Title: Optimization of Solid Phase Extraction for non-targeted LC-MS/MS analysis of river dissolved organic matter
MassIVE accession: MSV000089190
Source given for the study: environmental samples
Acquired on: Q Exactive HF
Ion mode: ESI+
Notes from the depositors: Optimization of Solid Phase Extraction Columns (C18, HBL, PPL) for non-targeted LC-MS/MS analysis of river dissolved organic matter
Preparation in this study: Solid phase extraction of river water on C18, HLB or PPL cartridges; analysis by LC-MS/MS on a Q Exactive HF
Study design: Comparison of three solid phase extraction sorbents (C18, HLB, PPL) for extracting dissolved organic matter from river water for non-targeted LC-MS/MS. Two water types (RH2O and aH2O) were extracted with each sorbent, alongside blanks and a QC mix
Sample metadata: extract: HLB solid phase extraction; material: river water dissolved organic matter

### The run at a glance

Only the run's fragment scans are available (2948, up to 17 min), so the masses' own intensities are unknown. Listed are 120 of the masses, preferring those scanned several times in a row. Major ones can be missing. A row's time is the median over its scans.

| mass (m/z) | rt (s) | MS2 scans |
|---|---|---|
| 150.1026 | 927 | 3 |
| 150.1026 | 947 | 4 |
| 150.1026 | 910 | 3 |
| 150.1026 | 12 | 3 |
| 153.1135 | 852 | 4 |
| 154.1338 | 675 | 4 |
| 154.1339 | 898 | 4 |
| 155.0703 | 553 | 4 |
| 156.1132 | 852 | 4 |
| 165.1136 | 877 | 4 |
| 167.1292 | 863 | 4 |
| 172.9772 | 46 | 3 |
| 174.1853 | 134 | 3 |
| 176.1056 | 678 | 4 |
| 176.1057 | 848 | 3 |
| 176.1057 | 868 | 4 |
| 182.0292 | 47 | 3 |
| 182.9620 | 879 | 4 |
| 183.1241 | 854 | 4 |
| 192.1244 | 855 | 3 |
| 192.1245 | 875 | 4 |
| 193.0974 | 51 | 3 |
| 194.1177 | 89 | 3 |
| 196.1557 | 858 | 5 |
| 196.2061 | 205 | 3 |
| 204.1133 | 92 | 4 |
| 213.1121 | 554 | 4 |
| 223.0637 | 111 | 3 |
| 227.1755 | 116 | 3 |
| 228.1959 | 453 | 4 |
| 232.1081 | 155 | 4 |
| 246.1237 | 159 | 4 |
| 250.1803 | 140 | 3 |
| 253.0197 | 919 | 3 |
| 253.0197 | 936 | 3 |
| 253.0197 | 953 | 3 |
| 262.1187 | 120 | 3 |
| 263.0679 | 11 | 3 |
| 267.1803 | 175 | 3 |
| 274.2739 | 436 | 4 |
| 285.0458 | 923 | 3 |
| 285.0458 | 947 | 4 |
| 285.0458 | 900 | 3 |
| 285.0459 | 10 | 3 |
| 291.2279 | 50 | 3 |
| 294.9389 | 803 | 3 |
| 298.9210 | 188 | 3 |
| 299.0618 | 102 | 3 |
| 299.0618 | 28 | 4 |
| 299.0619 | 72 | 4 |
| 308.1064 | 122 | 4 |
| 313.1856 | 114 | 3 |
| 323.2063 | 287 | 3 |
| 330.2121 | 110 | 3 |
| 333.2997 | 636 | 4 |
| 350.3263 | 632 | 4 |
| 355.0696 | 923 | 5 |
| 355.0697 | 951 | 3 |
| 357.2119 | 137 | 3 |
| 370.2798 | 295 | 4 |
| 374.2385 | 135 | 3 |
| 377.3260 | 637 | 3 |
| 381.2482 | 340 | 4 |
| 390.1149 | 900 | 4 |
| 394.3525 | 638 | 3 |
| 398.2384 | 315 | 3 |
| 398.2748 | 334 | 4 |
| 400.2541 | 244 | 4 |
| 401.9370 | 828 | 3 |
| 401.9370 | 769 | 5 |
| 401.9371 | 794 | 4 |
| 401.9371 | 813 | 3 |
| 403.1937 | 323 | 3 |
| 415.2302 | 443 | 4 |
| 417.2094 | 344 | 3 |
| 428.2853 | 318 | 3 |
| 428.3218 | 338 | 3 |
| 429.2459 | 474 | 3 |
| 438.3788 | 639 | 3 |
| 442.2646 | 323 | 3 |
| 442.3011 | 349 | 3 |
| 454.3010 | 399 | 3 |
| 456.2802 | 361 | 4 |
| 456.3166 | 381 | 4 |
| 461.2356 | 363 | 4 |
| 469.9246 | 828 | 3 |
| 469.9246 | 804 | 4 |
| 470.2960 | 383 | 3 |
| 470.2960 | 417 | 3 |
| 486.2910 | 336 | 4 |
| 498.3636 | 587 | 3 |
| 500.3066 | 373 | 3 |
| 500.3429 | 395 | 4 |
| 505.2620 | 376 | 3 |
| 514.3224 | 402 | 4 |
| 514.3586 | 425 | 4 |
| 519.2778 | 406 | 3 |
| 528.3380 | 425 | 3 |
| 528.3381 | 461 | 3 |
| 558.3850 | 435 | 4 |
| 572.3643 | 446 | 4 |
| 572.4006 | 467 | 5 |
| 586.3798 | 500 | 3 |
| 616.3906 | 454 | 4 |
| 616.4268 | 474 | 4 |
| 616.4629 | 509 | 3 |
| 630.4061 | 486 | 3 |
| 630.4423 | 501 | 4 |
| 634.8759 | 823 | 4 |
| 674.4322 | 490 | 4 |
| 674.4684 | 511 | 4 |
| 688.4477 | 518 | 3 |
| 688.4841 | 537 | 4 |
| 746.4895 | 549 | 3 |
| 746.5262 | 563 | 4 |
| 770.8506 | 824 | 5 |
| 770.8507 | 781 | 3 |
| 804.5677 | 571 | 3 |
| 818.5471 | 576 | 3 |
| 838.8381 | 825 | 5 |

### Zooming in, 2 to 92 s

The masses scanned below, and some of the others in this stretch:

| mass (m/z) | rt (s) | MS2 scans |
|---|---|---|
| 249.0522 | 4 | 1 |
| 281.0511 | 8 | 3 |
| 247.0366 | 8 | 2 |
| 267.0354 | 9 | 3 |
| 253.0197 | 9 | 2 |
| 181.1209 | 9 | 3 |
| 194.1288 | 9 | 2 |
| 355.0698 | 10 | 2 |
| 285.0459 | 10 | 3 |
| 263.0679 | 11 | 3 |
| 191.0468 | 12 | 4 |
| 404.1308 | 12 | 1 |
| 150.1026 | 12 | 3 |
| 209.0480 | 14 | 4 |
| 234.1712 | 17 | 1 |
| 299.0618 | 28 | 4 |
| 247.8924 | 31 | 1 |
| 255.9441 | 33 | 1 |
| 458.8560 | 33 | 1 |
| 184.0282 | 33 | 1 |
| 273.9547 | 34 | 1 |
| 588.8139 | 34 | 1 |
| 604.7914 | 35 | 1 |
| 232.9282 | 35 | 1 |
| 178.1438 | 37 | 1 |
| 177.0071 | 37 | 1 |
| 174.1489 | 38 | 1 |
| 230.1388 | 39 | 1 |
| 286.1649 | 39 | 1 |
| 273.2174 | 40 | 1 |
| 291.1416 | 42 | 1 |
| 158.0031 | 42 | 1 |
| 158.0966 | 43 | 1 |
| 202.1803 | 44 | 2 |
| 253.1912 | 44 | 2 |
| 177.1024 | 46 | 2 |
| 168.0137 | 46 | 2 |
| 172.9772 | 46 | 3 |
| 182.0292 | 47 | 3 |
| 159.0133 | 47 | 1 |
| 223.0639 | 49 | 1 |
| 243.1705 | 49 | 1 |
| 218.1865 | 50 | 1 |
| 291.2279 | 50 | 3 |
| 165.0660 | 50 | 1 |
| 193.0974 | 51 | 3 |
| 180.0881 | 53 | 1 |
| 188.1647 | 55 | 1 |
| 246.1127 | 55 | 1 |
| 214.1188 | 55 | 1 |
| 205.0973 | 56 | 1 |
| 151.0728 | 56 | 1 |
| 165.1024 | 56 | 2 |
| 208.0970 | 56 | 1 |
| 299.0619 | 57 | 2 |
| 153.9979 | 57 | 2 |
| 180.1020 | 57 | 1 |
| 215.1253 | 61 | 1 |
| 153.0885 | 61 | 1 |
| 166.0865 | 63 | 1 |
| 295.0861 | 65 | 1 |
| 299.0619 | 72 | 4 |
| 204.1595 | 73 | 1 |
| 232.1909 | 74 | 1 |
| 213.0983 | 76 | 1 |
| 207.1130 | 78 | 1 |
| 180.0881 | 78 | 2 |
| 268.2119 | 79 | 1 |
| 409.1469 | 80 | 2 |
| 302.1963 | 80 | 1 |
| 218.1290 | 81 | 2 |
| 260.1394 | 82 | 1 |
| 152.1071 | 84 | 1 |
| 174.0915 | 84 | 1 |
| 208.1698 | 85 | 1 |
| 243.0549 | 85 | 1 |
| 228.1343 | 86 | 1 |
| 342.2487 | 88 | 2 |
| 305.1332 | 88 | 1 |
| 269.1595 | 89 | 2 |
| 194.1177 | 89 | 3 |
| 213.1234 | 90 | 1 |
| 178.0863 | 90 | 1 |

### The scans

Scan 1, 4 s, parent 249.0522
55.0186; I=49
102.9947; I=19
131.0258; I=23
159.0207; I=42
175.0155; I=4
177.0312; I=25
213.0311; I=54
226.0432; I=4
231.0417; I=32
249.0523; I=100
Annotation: Best ion formula, uncertain: C9H14O6P+. Confidence 0.79.
Peaks:
  m/z 249.0523 C9H14O6P+ (precursor)
  m/z 231.0417 C9H12O5P+ loss of H2O
  m/z 213.0311 C9H10O4P+ loss of 2 H2O
  m/z 177.0312 C6H10O4P+ loss of C3H4O2
  m/z 175.0155 C6H8O4P+ loss of C3H6O2
  m/z 159.0207 C6H8O3P+ loss of C3H6O3
  m/z 55.0186 C3H3O+

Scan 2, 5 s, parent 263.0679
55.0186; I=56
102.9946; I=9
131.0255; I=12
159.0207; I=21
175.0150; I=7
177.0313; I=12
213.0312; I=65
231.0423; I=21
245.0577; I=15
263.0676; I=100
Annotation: Precursor loses H2O to 245.0577, CH4O to 231.0423, C5H8O4 to 131.0255.

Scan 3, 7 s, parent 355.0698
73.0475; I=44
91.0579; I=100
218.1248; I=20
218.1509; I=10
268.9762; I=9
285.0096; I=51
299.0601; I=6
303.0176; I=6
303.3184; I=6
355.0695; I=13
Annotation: Likely siloxane background ion. Confidence 0.95.

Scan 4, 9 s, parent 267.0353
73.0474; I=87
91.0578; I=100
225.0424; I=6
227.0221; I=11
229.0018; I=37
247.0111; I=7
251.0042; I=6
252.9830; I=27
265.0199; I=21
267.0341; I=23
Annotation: Likely siloxane background ion. This scan alone may not settle the call. Confidence 0.93.

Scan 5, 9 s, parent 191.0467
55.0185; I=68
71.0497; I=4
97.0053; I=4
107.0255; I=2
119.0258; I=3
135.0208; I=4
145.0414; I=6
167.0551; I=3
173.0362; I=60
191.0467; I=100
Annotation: Best ion formula, uncertain: C7H12O4P+. Confidence 0.61.
Peaks:
  m/z 191.0467 C7H12O4P+ (precursor)
  m/z 173.0362 C7H10O3P+ loss of H2O
  m/z 135.0208 C4H8O3P+ loss of C3H4O
  m/z 97.0053 CH6O3P+ loss of C6H6O
  m/z 71.0497 C4H7O+
  m/z 55.0185 C3H3O+

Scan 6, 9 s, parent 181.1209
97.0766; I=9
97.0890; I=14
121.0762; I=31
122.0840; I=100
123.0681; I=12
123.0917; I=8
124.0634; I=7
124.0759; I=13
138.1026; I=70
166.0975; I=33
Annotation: Low-mass fragments fit 166.0975 C8H12N3O+, 138.1026 C7H12N3+, 124.0759 C7H10NO+, 123.0917 C7H11N2+, 121.0762 C7H9N2+.

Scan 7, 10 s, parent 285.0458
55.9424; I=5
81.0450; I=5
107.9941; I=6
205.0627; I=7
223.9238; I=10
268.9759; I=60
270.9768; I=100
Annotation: Likely inorganic or metal-containing ion. Confidence 0.80.

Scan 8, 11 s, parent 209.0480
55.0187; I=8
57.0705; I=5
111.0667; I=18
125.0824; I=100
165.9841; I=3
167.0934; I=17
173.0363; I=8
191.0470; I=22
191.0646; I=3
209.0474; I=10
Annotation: Likely inorganic or metal-containing ion. This scan alone may not settle the call. Confidence 0.78.

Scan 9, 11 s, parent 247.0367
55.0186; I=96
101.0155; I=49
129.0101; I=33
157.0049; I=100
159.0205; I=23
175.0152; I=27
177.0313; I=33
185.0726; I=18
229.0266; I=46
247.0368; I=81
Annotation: Reads as calcium adduct ion (CaC7H13NO6+). Confidence 0.60.

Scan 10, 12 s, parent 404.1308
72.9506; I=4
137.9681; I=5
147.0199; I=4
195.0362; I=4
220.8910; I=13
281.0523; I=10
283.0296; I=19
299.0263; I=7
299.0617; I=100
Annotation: Likely siloxane background ion. Confidence 0.95.

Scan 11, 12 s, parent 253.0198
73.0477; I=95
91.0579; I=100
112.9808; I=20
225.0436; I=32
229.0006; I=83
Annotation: Likely siloxane background ion. Confidence 0.95.

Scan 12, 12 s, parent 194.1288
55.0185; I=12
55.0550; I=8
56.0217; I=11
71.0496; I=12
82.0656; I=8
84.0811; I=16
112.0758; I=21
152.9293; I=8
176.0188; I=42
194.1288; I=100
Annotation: Best ion formula, uncertain: C10H16N3O+. This spectrum alone may not be enough to confirm it. Confidence 0.83.
Chance of each structure for C10H15N3O [M+H]+:
  13% Sabcomeline, CON=C(C#N)C1CN2CCC1CC2
  3% 3-[2-cyanoethyl(4-oxobutyl)amino]propanenitrile, N#CCCN(CCC#N)CCCC=O
  84% other
Peaks:
  m/z 194.1288 C10H16N3O+ (precursor)
  m/z 112.0758 C6H10NO+ loss of C4H6N2
  m/z 84.0811 C5H10N+
  m/z 82.0656 C5H8N+
  m/z 71.0496 C4H7O+
  m/z 55.0550 C4H7+
  m/z 55.0185 C3H3O+

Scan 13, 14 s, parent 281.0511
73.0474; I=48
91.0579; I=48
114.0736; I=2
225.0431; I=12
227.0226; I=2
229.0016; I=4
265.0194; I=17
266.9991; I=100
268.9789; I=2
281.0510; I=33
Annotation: Likely siloxane background ion. Confidence 0.95.

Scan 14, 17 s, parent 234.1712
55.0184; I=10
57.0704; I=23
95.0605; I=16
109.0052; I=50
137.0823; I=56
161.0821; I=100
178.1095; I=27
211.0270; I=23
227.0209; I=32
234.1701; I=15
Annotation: Composition C12H20N5+; not identified further. This scan alone may not settle the call. Confidence 0.93.
Peaks:
  m/z 234.1701 C12H20N5+ (precursor)
  m/z 178.1095 C8H12N5+ loss of C4H8
  m/z 161.0821 C8H9N4+ loss of C4H11N
  m/z 137.0823 C6H9N4+ loss of C6H11N
  m/z 95.0605 C5H7N2+
  m/z 57.0704 C4H9+

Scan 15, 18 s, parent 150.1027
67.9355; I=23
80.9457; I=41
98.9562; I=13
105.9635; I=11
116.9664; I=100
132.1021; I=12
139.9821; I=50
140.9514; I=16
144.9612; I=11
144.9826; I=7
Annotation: Composition C8H12N3+; not identified further. This scan alone may not settle the call. Some main peaks are unassigned, so the spectrum may be mixed.

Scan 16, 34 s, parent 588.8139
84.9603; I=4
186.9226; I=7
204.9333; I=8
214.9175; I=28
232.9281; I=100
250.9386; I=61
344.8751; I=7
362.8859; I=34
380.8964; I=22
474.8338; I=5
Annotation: Likely inorganic or metal-containing ion. Confidence 0.80.

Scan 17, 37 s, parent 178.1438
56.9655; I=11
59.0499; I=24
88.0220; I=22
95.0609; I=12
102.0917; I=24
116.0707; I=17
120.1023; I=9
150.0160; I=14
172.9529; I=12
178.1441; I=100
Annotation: C8H20NO3+; most likely C8H19NO3 as [M+H]+. No structure assigned.

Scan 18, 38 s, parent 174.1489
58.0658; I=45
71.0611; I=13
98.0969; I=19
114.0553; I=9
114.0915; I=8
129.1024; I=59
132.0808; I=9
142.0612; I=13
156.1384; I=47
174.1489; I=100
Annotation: Composition C9H20NO2+; not identified further. Confidence 0.99.
Chance of each structure for C9H21NO3 [M+H-H2O]+:
  20% Triisopropanolamine, CC(O)CN(CC(C)O)CC(C)O
  80% other
Peaks:
  m/z 174.1489 C9H20NO2+ (precursor)
  m/z 156.1384 C9H18NO+ loss of H2O
  m/z 114.0915 C6H12NO+ loss of C3H8O
  m/z 98.0969 C6H12N+ loss of C3H8O2
  m/z 58.0658 C3H8N+

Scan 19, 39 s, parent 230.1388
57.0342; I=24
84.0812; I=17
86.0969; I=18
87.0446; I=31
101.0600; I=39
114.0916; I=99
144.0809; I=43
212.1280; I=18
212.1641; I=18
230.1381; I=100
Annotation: C11H20NO4+; most likely C11H19NO4 as [M+H]+. No structure assigned. Confidence 0.84.
Peaks:
  m/z 230.1381 C11H20NO4+ (precursor)
  m/z 212.1280 C11H18NO3+ loss of H2O
  m/z 144.0809 C10H10N+
  m/z 114.0916 C6H12NO+
  m/z 101.0600 C5H9O2+
  m/z 87.0446 C4H7O2+
  m/z 86.0969 C5H12N+
  m/z 84.0812 C5H10N+
  m/z 57.0342 C3H5O+

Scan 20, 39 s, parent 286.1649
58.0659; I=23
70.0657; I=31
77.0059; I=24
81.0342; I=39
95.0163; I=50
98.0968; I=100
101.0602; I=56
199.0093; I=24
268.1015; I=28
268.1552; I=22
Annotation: Best ion formula, uncertain: C14H24NO5+. Confidence 0.83.
Peaks:
  m/z 268.1552 C14H22NO4+ loss of H2O
  m/z 101.0602 C5H9O2+
  m/z 98.0968 C6H12N+
  m/z 81.0342 C5H5O+
  m/z 70.0657 C4H8N+
  m/z 58.0659 C3H8N+

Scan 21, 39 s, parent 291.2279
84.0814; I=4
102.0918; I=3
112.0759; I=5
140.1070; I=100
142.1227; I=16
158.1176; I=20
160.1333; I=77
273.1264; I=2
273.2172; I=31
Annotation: C14H31N2O4+; most likely C14H30N2O4 as [M+H]+. No structure assigned. Confidence 0.95.
Peaks:
  m/z 273.2172 C14H29N2O3+ loss of H2O
  m/z 160.1333 C8H18NO2+
  m/z 158.1176 C8H16NO2+
  m/z 142.1227 C8H16NO+
  m/z 140.1070 C8H14NO+
  m/z 112.0759 C6H10NO+

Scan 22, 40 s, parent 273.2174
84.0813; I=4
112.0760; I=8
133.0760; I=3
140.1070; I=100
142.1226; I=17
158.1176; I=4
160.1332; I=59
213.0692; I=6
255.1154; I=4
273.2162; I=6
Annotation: Composition C14H29N2O3+; not identified further. Confidence 0.97.
Peaks:
  m/z 273.2162 C14H29N2O3+ (precursor)
  m/z 160.1332 C8H18NO2+
  m/z 158.1176 C8H16NO2+
  m/z 142.1226 C8H16NO+
  m/z 140.1070 C8H14NO+
  m/z 112.0760 C6H10NO+
  m/z 84.0813 C5H10N+

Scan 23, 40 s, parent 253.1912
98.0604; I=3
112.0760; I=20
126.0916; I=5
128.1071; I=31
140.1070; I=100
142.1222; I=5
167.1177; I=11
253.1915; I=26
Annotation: Composition C14H25N2O2+; not identified further. Confidence 1.00.
Peaks:
  m/z 253.1915 C14H25N2O2+ (precursor)
  m/z 167.1177 C9H15N2O+ loss of C5H10O
  m/z 142.1222 C8H16NO+
  m/z 140.1070 C8H14NO+
  m/z 128.1071 C7H14NO+
  m/z 126.0916 C7H12NO+
  m/z 112.0760 C6H10NO+

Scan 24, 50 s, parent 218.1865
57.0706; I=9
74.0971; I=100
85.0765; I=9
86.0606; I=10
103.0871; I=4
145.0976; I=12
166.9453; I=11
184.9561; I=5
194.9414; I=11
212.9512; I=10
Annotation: Formula candidates: C10H24N3O2+, score 0.33. Low-mass fragments fit 145.0976 C6H13N2O2+, 86.0606 C4H8NO+, 85.0765 C4H9N2+, 74.0971 C4H12N+.

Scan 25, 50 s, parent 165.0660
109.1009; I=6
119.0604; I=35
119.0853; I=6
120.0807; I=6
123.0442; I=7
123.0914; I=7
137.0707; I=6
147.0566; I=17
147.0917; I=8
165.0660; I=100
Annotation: C8H9N2O2+; most likely C8H8N2O2 as [M+H]+. No structure assigned.

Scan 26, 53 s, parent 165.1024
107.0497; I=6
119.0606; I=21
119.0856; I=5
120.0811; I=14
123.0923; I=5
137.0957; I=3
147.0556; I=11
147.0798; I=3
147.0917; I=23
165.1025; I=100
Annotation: Composition C9H13N2O+; not identified further. Confidence 0.94.
Peaks:
  m/z 165.1025 C9H13N2O+ (precursor)
  m/z 147.0917 C9H11N2+ loss of H2O
  m/z 123.0923 C7H11N2+ loss of C2H2O
  m/z 120.0811 C8H10N+ loss of CH3NO
  m/z 119.0606 C7H7N2+ loss of C2H6O
  m/z 107.0497 C7H7O+ loss of C2H6N2

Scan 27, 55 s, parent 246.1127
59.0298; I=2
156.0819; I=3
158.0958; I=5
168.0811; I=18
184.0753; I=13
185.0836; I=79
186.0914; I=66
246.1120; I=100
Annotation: Composition C14H16NO3+; not identified further. Confidence 0.99.
Peaks:
  m/z 246.1120 C14H16NO3+ (precursor)
  m/z 186.0914 C12H12NO+ loss of C2H4O2
  m/z 185.0836 C12H11NO+•
  m/z 184.0753 C12H10NO+ loss of C2H6O2
  m/z 168.0811 C12H10N+ loss of C2H6O3
  m/z 158.0958 C11H12N+ loss of C3H4O3
  m/z 156.0819 C11H10N+ loss of C3H6O3

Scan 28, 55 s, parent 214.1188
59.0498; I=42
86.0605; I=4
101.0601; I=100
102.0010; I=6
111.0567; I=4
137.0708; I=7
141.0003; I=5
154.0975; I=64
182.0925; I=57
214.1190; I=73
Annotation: C9H16N3O3+; most likely C9H15N3O3 as [M+H]+. No structure assigned. Confidence 0.96.
Peaks:
  m/z 214.1190 C9H16N3O3+ (precursor)
  m/z 182.0925 C8H12N3O2+ loss of CH4O
  m/z 154.0975 C7H12N3O+ loss of C2H4O2
  m/z 137.0708 C7H9N2O+ loss of C2H7NO2
  m/z 101.0601 C5H9O2+
  m/z 59.0498 C3H7O+

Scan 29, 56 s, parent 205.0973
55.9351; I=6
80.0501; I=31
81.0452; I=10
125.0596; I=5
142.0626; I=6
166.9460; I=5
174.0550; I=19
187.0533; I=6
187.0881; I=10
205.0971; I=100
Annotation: C11H13N2O2+; most likely C11H12N2O2 as [M+H]+. No structure assigned. Confidence 0.87.
Chance of each structure for C11H12N2O2 [M+H]+:
  12% Ledazerol, OCc1cccc(Cc2cnc[nH]2)c1O
  88% other
Peaks:
  m/z 205.0971 C11H13N2O2+ (precursor)
  m/z 174.0550 C10H8NO2+ loss of CH5N
  m/z 125.0596 C7H9O2+ loss of C4H4N2
  m/z 81.0452 C4H5N2+
  m/z 80.0501 C5H6N+

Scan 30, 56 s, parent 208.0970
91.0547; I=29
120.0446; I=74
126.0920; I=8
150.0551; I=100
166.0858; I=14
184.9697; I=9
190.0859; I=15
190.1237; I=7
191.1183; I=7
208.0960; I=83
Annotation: C11H14NO3+; most likely C11H13NO3 as [M+H]+. No structure assigned. Confidence 0.80.
Peaks:
  m/z 208.0960 C11H14NO3+ (precursor)
  m/z 190.0859 C11H12NO2+ loss of H2O
  m/z 166.0858 C9H12NO2+ loss of C2H2O
  m/z 150.0551 C8H8NO2+ loss of C3H6O
  m/z 126.0920 C7H12NO+ loss of C4H2O2
  m/z 120.0446 C7H6NO+ loss of C4H8O2
  m/z 91.0547 C7H7+

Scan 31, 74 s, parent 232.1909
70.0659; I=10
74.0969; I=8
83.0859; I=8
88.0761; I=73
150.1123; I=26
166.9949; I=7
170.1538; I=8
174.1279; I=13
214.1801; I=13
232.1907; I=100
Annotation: C12H26NO3+; most likely C12H25NO3 as [M+H]+. No structure assigned. Confidence 0.91. Class: Organonitrogen compounds.
Chance of each structure for C12H25NO3 [M+H]+:
  48% 2-[cyclohexyl-[2-(2-hydroxyethoxy)ethyl]amino]ethanol, OCCOCCN(CCO)C1CCCCC1
  52% other
Peaks:
  m/z 232.1907 C12H26NO3+ (precursor)
  m/z 214.1801 C12H24NO2+ loss of H2O
  m/z 170.1538 C10H20NO+ loss of C2H6O2
  m/z 150.1123 C6H16NO3+ loss of C6H10
  m/z 88.0761 C4H10NO+
  m/z 83.0859 C6H11+
  m/z 74.0969 C4H12N+
  m/z 70.0659 C4H8N+

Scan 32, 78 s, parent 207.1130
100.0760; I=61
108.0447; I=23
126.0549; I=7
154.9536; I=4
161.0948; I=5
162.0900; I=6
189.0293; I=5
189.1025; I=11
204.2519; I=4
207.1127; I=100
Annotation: C11H15N2O2+; most likely C11H14N2O2 as [M+H]+. No structure assigned. Confidence 0.81.
Peaks:
  m/z 207.1127 C11H15N2O2+ (precursor)
  m/z 189.1025 C11H13N2O+ loss of H2O
  m/z 126.0549 C6H8NO2+ loss of C5H7N
  m/z 108.0447 C6H6NO+ loss of C5H9NO
  m/z 100.0760 C5H10NO+

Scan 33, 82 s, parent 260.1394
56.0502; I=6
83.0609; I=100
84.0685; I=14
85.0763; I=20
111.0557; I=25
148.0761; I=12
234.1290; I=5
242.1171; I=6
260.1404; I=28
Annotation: Best ion formula, uncertain: C14H18N3O2+. Confidence 0.80.
Peaks:
  m/z 260.1404 C14H18N3O2+ (precursor)
  m/z 148.0761 C9H10NO+
  m/z 111.0557 C5H7N2O+
  m/z 85.0763 C4H9N2+
  m/z 83.0609 C4H7N2+
  m/z 56.0502 C3H6N+

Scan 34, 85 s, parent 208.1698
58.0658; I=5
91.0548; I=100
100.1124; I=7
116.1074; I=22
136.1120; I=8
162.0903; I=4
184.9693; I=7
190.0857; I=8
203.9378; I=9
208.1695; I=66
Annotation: Composition C13H22NO+; not identified further. Confidence 1.00. Class: Benzene and substituted derivatives.
Chance of each structure for C13H22NO [M]+:
  14% C[N+](C)(CCCCO)Cc1ccccc1 (in silico)
  8% CCC(O)C[N+](C)(C)Cc1ccccc1 (in silico)
  78% other
Peaks:
  m/z 208.1695 C13H22NO+ (precursor)
  m/z 136.1120 C9H14N+ loss of C4H8O
  m/z 116.1074 C6H14NO+ loss of C7H8
  m/z 100.1124 C6H14N+
  m/z 91.0548 C7H7+
  m/z 58.0658 C3H8N+

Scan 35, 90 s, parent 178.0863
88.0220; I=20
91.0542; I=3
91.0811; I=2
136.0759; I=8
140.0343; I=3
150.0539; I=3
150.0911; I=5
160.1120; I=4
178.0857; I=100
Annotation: Precursor loses CO to 150.0911, C2H2O to 136.0759. Low-mass fragments fit 150.0911 C9H12NO+, 136.0759 C8H10NO+, 91.0542 C7H7+. Commonly read as 136.0759 (tyrosine immonium), though other structures fit.

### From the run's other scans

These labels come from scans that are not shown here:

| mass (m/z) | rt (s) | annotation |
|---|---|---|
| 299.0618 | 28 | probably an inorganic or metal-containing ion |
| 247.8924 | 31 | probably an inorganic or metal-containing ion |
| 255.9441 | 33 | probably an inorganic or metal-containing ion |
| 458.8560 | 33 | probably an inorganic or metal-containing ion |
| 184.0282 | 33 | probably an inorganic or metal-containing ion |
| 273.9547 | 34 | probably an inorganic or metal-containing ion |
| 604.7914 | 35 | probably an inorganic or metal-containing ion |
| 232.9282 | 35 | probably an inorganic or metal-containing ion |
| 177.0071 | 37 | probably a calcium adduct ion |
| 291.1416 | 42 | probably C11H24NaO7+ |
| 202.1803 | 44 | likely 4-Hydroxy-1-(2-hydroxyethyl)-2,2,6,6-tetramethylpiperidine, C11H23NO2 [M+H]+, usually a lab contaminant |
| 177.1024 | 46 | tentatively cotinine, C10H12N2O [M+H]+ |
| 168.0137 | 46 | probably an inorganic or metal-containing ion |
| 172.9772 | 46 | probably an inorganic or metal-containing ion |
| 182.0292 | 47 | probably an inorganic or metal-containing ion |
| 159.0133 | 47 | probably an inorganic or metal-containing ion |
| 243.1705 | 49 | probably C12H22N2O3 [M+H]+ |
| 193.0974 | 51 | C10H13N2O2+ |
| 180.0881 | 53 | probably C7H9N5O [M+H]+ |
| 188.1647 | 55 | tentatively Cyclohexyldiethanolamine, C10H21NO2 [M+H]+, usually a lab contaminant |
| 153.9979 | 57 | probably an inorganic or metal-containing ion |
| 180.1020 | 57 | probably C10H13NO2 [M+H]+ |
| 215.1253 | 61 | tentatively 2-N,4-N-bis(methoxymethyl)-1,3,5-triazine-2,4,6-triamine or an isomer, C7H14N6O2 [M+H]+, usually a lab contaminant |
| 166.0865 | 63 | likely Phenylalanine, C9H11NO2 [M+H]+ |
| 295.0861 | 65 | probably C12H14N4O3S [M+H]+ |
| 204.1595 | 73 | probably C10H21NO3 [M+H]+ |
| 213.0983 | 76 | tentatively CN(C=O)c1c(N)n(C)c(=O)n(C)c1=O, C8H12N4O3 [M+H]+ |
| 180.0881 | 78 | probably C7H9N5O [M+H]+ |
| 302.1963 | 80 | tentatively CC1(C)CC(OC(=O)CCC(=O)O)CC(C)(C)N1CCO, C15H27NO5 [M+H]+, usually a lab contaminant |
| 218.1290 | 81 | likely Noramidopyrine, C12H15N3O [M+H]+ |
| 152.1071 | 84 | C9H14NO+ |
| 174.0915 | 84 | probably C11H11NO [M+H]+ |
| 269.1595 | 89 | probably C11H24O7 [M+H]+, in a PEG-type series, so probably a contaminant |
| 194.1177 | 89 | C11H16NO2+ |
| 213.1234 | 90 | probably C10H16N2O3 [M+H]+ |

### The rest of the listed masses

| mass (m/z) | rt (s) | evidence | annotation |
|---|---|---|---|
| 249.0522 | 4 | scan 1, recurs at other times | tentatively C9H14O6P+ (perhaps background, or a peak's tail) |
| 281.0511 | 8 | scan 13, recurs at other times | probably a siloxane background ion (perhaps background, or a peak's tail) |
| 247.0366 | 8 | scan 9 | probably a calcium adduct ion |
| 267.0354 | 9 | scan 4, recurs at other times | probably a siloxane background ion (perhaps background, or a peak's tail) |
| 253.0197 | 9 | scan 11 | probably a siloxane background ion |
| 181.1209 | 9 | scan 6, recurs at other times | unlabelled (perhaps background, or a peak's tail) |
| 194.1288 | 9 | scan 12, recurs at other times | tentatively C10H16N3O+ (perhaps background, or a peak's tail) |
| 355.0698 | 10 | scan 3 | probably a siloxane background ion |
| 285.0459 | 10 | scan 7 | probably an inorganic or metal-containing ion |
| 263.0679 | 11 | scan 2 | unlabelled |
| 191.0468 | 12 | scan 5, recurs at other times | tentatively C7H12O4P+ (perhaps background, or a peak's tail) |
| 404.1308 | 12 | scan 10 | probably a siloxane background ion |
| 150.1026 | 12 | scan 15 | probably C8H12N3+ (the spectrum may be mixed) |
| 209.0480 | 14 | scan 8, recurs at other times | probably an inorganic or metal-containing ion (perhaps background, or a peak's tail) |
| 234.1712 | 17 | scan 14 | probably C12H20N5+ |
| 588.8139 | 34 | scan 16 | probably an inorganic or metal-containing ion |
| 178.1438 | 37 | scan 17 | probably C8H19NO3 [M+H]+ |
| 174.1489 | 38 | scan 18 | C9H20NO2+ |
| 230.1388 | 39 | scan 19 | probably C11H19NO4 [M+H]+ |
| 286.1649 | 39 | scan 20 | tentatively C14H24NO5+ |
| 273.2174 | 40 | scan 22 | C14H29N2O3+ |
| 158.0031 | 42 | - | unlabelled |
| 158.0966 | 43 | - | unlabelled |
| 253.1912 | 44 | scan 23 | C14H25N2O2+ |
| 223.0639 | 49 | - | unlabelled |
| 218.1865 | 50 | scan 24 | unlabelled |
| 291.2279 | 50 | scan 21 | probably C14H30N2O4 [M+H]+ |
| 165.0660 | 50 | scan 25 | probably C8H8N2O2 [M+H]+ |
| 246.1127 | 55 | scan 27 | C14H16NO3+ |
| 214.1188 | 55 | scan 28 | probably C9H15N3O3 [M+H]+ |
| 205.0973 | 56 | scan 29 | probably C11H12N2O2 [M+H]+ |
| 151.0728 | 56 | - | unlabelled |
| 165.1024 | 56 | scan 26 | C9H13N2O+ |
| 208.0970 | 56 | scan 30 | probably C11H13NO3 [M+H]+ |
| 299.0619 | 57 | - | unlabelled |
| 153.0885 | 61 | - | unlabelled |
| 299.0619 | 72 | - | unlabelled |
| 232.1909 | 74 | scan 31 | probably C12H25NO3 [M+H]+ |
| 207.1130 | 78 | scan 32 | probably C11H14N2O2 [M+H]+ |
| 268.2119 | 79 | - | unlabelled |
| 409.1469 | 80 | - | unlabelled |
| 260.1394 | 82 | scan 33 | tentatively C14H18N3O2+ |
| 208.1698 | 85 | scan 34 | C13H22NO+ |
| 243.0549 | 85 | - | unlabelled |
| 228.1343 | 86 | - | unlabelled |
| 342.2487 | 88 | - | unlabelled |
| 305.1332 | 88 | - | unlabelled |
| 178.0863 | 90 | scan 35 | unlabelled |